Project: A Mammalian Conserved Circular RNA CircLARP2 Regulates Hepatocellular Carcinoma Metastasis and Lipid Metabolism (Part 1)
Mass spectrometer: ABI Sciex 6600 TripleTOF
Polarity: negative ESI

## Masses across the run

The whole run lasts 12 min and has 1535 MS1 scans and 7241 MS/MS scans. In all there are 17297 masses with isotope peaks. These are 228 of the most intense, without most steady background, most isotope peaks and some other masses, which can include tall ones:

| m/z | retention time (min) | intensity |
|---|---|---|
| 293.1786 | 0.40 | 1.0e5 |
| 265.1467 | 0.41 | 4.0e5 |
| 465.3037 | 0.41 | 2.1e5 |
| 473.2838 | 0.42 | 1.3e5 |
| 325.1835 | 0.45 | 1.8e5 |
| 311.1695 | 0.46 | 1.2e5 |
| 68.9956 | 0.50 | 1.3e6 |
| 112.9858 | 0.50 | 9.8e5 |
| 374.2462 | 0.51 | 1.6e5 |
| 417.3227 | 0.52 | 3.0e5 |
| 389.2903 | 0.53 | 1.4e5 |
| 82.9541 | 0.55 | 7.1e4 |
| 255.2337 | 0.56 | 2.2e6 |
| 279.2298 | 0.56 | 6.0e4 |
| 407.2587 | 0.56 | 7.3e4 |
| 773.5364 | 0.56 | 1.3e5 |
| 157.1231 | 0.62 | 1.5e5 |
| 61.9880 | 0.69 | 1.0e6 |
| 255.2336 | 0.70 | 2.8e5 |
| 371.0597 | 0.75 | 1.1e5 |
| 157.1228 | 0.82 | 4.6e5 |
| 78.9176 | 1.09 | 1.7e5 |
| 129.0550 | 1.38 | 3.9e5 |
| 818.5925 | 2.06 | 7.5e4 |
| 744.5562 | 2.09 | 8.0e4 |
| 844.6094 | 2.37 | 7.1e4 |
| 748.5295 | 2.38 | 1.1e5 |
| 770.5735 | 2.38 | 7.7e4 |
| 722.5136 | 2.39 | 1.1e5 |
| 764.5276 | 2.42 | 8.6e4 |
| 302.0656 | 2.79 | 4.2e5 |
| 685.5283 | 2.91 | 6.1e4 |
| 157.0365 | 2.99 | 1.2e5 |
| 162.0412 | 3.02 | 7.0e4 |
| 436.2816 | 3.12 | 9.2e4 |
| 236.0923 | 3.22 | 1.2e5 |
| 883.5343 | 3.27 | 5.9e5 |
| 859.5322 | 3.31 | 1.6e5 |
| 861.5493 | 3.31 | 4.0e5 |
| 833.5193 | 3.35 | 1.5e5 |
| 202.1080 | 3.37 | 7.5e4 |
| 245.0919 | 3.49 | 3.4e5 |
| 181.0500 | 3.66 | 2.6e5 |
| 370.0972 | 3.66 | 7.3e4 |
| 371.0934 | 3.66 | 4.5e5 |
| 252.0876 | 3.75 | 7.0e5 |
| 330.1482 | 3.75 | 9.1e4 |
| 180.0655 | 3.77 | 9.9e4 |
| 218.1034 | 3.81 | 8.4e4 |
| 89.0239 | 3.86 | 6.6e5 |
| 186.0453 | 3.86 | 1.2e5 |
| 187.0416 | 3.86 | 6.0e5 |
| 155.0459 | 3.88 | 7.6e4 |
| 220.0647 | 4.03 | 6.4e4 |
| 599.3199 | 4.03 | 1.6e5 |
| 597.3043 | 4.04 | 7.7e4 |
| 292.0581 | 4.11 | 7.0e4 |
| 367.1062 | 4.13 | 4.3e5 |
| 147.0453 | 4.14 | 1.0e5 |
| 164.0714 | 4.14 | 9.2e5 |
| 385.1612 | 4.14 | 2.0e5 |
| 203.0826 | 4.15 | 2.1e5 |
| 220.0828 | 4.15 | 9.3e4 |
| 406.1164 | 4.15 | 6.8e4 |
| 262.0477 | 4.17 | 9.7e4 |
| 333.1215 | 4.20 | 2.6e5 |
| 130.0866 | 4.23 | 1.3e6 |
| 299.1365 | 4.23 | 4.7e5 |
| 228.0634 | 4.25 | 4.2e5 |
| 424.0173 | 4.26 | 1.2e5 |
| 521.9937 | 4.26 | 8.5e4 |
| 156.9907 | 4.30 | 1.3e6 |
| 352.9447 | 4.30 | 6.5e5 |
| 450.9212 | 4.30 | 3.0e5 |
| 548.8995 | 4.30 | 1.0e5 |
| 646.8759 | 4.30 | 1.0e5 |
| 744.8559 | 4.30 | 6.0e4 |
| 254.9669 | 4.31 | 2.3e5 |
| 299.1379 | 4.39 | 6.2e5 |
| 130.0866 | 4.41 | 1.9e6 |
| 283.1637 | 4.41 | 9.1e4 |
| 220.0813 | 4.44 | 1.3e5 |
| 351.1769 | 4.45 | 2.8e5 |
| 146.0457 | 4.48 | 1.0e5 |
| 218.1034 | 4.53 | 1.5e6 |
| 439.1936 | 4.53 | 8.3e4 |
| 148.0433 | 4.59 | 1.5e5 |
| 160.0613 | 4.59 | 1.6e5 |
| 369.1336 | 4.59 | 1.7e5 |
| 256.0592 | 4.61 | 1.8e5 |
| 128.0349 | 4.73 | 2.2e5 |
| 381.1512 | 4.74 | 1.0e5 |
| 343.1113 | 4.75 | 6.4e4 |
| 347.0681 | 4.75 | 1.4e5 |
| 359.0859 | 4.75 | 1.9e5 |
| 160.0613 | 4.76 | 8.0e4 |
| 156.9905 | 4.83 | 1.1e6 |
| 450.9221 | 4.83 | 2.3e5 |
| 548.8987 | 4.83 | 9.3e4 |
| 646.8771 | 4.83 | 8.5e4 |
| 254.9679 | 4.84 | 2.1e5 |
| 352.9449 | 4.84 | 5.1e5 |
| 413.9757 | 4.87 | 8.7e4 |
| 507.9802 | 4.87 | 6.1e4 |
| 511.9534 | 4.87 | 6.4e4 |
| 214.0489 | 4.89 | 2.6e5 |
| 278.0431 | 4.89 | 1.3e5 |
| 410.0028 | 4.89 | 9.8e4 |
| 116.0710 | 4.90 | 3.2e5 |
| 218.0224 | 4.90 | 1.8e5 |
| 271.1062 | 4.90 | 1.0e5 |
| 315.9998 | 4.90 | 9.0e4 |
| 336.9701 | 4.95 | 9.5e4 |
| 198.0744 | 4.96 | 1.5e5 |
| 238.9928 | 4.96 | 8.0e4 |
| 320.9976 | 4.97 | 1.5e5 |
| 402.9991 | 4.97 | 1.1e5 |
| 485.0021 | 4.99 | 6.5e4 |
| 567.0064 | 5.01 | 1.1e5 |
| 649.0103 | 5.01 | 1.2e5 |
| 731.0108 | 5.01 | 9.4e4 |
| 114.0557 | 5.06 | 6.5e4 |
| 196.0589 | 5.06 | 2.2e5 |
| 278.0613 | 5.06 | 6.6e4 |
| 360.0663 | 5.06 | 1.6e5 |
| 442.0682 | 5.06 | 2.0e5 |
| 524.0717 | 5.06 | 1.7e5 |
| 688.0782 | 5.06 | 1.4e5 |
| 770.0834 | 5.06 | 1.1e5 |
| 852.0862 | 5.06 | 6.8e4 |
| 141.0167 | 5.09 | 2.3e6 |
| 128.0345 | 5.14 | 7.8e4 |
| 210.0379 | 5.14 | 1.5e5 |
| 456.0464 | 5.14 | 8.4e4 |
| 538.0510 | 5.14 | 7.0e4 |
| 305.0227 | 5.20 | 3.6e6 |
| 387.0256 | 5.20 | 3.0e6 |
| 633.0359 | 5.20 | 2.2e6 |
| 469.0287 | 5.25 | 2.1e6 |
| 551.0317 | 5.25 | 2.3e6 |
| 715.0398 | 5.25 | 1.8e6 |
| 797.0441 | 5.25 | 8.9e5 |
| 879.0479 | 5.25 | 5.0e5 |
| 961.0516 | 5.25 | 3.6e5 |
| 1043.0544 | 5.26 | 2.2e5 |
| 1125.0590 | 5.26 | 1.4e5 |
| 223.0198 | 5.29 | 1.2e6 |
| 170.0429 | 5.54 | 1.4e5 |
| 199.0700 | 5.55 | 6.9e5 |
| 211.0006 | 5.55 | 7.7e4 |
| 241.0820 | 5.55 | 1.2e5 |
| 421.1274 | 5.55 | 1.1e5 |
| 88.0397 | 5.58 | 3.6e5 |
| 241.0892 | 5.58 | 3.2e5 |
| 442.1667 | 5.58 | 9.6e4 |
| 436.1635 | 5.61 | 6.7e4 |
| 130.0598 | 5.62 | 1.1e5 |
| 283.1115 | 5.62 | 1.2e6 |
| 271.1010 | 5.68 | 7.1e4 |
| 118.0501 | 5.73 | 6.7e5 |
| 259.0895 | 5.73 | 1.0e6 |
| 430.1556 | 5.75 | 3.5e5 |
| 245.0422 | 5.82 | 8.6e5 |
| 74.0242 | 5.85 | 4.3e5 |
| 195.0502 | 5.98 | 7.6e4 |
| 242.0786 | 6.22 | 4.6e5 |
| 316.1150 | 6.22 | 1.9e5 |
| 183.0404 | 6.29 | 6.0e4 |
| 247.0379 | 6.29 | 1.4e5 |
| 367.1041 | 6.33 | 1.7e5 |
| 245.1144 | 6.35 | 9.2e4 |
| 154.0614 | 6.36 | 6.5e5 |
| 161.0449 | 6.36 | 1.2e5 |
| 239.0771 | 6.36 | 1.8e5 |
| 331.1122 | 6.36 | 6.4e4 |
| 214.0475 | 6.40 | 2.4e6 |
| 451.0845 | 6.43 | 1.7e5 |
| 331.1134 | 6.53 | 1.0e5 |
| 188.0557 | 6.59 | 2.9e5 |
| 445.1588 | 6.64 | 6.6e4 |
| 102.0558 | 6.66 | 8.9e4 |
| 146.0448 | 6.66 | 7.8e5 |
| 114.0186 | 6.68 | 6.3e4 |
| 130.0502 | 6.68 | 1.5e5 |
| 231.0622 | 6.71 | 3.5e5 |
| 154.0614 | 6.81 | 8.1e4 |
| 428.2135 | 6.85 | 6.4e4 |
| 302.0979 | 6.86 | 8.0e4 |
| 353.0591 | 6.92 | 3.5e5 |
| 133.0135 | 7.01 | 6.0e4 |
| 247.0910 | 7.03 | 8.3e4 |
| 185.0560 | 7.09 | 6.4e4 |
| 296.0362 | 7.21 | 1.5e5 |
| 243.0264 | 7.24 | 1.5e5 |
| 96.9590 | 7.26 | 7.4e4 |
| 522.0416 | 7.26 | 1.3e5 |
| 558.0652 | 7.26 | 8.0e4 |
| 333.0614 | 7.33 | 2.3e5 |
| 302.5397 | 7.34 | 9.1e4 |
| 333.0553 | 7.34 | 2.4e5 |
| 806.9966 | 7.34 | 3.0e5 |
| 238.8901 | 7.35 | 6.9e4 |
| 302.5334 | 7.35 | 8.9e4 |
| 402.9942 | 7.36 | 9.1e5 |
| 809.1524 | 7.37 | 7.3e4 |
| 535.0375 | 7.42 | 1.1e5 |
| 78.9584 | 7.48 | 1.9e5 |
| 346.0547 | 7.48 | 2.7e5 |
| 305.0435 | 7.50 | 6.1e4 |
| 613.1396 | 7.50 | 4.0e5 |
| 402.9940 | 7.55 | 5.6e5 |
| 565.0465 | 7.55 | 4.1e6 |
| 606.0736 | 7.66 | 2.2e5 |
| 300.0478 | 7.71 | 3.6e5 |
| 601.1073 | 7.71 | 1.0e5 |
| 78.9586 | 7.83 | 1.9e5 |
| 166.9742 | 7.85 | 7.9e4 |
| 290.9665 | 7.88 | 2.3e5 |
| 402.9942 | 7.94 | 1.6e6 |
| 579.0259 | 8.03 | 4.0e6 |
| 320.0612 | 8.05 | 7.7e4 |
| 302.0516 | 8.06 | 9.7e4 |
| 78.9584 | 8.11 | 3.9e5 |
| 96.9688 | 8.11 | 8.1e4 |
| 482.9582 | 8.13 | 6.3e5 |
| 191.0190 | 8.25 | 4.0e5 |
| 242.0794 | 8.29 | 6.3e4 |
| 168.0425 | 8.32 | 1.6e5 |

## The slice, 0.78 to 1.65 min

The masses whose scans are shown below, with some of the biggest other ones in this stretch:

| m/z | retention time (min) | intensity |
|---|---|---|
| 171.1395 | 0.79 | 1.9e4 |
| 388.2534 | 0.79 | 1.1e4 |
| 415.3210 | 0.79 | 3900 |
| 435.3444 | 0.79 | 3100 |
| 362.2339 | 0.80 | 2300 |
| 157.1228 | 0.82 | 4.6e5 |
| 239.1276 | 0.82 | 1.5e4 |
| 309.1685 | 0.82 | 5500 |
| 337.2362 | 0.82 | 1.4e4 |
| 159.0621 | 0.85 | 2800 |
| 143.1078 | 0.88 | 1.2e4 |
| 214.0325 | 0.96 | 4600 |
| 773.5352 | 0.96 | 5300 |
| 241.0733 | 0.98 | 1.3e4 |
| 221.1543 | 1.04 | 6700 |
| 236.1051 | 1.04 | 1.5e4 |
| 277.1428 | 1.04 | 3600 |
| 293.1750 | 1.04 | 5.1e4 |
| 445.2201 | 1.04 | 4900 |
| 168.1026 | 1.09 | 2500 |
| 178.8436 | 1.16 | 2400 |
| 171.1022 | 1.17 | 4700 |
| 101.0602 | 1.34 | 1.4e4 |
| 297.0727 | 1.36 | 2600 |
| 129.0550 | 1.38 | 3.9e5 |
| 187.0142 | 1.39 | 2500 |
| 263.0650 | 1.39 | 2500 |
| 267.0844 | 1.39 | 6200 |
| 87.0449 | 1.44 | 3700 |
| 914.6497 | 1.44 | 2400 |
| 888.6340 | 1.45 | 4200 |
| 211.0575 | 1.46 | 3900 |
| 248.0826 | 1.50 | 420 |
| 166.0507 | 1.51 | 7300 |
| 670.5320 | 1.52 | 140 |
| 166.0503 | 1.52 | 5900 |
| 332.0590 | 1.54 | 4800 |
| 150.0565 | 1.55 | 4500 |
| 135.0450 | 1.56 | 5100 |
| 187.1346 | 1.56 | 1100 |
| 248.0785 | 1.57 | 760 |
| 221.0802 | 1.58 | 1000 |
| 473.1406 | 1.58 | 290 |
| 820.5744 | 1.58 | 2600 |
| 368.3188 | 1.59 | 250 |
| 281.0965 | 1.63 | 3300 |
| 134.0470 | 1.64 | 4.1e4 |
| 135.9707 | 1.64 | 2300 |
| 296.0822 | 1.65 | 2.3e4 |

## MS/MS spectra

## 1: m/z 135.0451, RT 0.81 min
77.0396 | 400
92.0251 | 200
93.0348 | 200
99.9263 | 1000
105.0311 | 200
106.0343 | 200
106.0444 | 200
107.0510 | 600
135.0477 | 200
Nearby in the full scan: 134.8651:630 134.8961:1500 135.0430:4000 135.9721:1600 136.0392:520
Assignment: Ion C8H7O2-, likely [M-H]- of C8H8O2; structure open.

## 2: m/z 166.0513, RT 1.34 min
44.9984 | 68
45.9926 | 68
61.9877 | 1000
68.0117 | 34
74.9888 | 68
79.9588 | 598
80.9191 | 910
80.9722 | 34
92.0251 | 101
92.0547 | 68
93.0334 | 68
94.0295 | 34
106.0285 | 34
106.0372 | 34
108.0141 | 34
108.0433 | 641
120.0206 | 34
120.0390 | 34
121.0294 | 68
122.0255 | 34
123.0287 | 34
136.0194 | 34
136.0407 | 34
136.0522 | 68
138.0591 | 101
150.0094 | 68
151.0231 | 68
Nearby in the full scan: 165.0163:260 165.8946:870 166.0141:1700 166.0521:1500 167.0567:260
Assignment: Ion formula C8H8NO3-; adduct and structure open. This scan alone may not settle the call. Some main peaks are unassigned, so the spectrum may be mixed. The spectrum may be mixed.

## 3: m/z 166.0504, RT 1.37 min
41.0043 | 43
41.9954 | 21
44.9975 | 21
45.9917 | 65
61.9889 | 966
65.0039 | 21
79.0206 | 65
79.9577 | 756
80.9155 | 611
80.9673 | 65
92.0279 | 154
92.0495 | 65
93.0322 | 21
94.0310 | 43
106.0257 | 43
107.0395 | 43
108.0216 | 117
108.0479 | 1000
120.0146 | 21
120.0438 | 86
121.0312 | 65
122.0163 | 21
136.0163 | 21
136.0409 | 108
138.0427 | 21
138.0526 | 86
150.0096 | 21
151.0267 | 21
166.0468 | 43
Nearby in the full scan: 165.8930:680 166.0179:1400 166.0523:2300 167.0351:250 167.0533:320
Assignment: Tentative composition C8H8NO3-. Some main peaks are unassigned, so the spectrum may be mixed.

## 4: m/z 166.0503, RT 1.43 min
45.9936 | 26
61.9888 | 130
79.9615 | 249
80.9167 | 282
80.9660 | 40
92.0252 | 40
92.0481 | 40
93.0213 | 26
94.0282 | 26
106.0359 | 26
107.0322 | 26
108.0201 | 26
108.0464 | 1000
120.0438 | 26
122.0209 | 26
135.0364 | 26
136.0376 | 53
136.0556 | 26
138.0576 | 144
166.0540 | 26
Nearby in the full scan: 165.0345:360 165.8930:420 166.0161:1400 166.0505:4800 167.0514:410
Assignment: Ion formula C8H8NO3-; adduct and structure open. This scan alone may not settle the call. Estimated probability 0.93.
Annotated peaks: 108.0464 = C6H6NO- loss of C2H2O2

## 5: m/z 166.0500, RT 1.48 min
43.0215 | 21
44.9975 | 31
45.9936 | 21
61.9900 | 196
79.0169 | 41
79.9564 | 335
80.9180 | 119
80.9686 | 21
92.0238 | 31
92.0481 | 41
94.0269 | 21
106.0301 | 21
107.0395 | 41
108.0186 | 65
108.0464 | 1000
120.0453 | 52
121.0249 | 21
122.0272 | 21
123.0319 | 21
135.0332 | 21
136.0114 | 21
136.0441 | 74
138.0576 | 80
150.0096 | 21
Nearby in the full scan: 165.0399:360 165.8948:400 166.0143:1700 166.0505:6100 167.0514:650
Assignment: Ion formula C8H8NO3-; adduct and structure open. This scan alone may not settle the call. Estimated probability 0.92.
Annotated peaks: 120.0453 = C7H6NO- loss of CH2O2; 108.0464 = C6H6NO- loss of C2H2O2

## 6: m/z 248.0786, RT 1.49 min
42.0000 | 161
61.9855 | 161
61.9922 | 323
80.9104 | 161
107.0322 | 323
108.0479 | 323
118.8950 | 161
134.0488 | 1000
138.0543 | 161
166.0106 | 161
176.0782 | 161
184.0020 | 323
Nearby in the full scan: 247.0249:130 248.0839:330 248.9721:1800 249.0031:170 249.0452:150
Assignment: Ion formula C10H10N5O3-; adduct and structure open. This scan alone may not settle the call.

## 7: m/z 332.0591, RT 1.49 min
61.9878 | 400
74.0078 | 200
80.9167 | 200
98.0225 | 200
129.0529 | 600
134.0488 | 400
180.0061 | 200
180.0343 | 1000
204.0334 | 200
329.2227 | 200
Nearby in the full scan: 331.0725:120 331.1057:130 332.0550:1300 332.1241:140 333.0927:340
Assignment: Tentative composition C11H15ClN5O3S-. Estimated probability 0.69.
Annotated peaks: 134.0488 = C4H9ClN3- loss of C7H6N2O3S; 74.0078 = C2H4NS-

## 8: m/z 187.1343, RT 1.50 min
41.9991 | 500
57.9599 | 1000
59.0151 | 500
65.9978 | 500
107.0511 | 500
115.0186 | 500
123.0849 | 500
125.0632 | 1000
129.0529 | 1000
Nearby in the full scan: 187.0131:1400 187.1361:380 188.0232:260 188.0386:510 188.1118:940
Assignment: Ion C10H19O3-, likely [M-H]- of C10H20O3; structure open. Some main peaks are unassigned, so the spectrum may be mixed. The spectrum may be mixed.

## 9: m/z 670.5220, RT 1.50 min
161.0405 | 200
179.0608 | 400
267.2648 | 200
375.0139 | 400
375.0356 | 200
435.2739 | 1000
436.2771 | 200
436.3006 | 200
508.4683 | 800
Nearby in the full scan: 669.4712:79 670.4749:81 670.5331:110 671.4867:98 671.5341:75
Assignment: Tentative composition C38H72NO8-.

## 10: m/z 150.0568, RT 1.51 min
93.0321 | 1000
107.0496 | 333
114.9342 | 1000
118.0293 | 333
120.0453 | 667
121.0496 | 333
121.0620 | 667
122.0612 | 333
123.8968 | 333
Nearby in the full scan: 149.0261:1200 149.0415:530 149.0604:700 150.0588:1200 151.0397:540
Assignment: Tentative composition C8H8NO2-. This scan alone may not settle the call. Some main peaks are unassigned, so the spectrum may be mixed.

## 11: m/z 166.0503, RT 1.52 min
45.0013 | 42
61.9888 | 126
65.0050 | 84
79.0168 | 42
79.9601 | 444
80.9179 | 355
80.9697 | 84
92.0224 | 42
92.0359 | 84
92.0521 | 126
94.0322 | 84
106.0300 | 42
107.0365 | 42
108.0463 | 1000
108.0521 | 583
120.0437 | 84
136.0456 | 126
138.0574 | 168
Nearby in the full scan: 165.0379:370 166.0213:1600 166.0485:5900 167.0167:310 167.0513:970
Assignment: Ion formula C8H8NO3-; adduct and structure open. Some main peaks are unassigned, so the spectrum may be mixed.

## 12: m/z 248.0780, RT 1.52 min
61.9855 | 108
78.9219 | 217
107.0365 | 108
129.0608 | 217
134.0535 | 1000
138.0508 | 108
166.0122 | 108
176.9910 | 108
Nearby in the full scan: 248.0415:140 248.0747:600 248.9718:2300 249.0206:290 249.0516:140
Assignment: Ion formula C10H10N5O3-; adduct and structure open. This scan alone may not settle the call. Some main peaks are unassigned, so the spectrum may be mixed.

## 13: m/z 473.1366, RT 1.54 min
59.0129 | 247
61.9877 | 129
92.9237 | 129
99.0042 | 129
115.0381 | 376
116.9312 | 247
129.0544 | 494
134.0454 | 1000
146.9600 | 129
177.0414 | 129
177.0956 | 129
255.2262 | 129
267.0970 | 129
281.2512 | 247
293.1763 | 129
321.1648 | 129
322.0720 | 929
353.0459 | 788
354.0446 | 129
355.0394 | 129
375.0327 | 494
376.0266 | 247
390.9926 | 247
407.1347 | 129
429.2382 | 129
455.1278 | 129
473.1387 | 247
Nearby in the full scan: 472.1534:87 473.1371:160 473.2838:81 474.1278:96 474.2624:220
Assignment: Small ions: 59.0129 C2H3O2-. The spectrum may be mixed.

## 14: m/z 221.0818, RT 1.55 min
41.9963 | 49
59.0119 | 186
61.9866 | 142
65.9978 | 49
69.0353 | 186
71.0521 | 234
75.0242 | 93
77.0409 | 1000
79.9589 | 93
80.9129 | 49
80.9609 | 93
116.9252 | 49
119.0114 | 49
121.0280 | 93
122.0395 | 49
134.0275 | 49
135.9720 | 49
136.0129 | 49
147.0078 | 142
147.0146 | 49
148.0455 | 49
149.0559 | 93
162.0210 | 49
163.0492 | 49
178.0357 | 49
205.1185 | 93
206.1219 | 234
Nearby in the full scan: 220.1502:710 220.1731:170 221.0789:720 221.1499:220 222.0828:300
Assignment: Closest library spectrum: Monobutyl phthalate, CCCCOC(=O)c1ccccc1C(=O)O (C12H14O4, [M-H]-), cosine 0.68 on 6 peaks; too weak to name it. Small ions: 77.0409 C6H5-, 69.0353 C4H5O-.

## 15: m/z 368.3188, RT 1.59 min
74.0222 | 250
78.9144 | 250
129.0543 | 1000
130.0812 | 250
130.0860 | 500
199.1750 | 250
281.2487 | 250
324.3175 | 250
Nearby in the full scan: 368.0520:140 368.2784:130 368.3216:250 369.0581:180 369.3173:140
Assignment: Tentative formulas, best first: C22H42NO3- 0.58. The first would be C22H43NO3 as [M-H]-. Under C22H42NO3-: assigned ions: 281.2487 C18H33O2-, 130.0860 C6H12NO2-, 129.0543 C6H9O3-. The spectrum may be mixed.

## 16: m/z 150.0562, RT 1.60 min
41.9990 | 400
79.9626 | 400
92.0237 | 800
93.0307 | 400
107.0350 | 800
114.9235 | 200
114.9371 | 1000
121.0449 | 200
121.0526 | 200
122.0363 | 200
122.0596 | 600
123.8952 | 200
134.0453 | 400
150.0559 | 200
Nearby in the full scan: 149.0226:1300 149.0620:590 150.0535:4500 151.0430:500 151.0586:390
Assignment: Ion C8H8NO2-, likely [M-H]- of C8H9NO2; structure open. Some main peaks are unassigned, so the spectrum may be mixed.

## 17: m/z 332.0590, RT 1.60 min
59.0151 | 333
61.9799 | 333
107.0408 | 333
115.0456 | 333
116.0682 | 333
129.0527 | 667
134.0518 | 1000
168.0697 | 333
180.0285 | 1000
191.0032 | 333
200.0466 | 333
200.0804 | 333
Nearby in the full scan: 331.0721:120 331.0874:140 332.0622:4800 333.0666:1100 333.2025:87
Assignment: Tentatively 5'-methylthioadenosine, CSCC1OC(n2cnc3c(N)ncnc32)C(O)C1O or a related isomer (C11H15N5O3S, [M+Cl]-). Estimated probability 0.60.
Annotated peaks: 61.9799 = CHClN-; 59.0151 = C2H3O2-
Candidates for C11H15N5O3S [M+Cl]-, with the chance of each: 5'-methylthioadenosine, CSCC1OC(n2cnc3c(N)ncnc32)C(O)C1O (47%); CSC1C(O)C(CO)OC1n1cnc2c(N)ncnc21 (4%); CC1(n2cnc3c(N)ncnc32)OC(CO)C(O)C1S (3%); not listed (46%)

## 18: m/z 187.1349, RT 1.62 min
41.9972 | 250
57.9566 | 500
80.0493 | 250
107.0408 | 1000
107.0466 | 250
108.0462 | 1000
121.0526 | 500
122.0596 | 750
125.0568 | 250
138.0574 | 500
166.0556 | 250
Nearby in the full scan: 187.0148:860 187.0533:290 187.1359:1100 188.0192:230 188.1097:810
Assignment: Tentative composition C10H19O3-. This scan alone may not settle the call. Some main peaks are unassigned, so the spectrum may be mixed. The spectrum may be mixed.

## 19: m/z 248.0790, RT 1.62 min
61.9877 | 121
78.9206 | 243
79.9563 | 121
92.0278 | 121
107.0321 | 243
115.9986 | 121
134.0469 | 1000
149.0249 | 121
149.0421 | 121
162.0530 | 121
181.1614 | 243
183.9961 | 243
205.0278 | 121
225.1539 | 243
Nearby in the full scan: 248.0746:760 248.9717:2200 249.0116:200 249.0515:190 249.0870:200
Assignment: Ion formula C10H10N5O3-; adduct and structure open. Some main peaks are unassigned, so the spectrum may be mixed.

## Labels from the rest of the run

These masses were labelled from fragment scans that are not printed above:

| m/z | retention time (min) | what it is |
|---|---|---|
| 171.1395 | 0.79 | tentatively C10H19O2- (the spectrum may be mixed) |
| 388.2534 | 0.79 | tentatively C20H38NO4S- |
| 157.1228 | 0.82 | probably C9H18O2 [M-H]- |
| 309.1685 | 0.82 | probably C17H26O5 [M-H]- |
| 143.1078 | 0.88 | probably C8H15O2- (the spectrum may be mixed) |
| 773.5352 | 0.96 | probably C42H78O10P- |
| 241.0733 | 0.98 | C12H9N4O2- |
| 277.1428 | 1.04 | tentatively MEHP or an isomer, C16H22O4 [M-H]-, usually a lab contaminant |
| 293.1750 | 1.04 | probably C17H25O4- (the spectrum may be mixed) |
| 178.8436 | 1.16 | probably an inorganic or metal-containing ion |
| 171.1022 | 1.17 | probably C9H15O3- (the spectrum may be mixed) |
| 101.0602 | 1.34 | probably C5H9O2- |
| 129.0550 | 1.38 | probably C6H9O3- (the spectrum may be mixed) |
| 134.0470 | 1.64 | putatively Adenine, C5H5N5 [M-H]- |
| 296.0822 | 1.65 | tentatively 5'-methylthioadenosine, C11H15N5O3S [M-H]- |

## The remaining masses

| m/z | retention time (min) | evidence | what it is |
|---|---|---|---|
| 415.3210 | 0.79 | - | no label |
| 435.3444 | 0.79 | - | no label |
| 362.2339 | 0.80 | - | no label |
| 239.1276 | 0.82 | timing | probably [M-H+CH3COONa]- of the molecule that gives 157.1228 (C9H18O2) |
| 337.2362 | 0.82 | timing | probably [2M+Na-2H]- of the molecule that gives 157.1228 (C9H18O2) |
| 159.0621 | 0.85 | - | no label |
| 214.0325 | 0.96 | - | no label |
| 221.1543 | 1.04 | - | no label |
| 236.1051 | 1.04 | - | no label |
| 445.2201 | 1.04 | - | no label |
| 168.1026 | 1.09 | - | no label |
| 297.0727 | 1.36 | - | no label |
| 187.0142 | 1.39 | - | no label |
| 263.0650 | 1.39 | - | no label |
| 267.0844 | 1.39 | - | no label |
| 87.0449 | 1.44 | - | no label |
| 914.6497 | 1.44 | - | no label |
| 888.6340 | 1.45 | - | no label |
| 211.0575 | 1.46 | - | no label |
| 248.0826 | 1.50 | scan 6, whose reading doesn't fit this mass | no label |
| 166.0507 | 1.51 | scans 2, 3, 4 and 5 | probably C8H8NO3- (the spectrum may be mixed) |
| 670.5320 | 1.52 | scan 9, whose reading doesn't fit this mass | no label |
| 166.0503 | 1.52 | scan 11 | probably C8H8NO3- (the spectrum may be mixed) |
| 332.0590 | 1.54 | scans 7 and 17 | tentatively 5'-methylthioadenosine or an isomer, C11H15N5O3S [M+Cl]- |
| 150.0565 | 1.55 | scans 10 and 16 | probably C8H9NO2 [M-H]- (the spectrum may be mixed) |
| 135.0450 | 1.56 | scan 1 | probably C8H8O2 [M-H]- |
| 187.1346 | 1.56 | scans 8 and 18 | probably C10H20O3 [M-H]- (the spectrum may be mixed) |
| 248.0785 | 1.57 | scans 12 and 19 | probably C10H10N5O3- (the spectrum may be mixed) |
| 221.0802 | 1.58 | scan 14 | no label |
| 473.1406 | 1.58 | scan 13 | no label |
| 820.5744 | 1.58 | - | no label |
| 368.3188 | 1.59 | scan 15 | no label |
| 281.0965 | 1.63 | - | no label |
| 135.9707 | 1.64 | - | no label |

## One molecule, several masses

- At 0.82 min, 3 masses probably come from one molecule, C9H18O2: 157.1228 [M-H]-, 239.1276 [M-H+CH3COONa]- and 337.2362 [2M+Na-2H]-.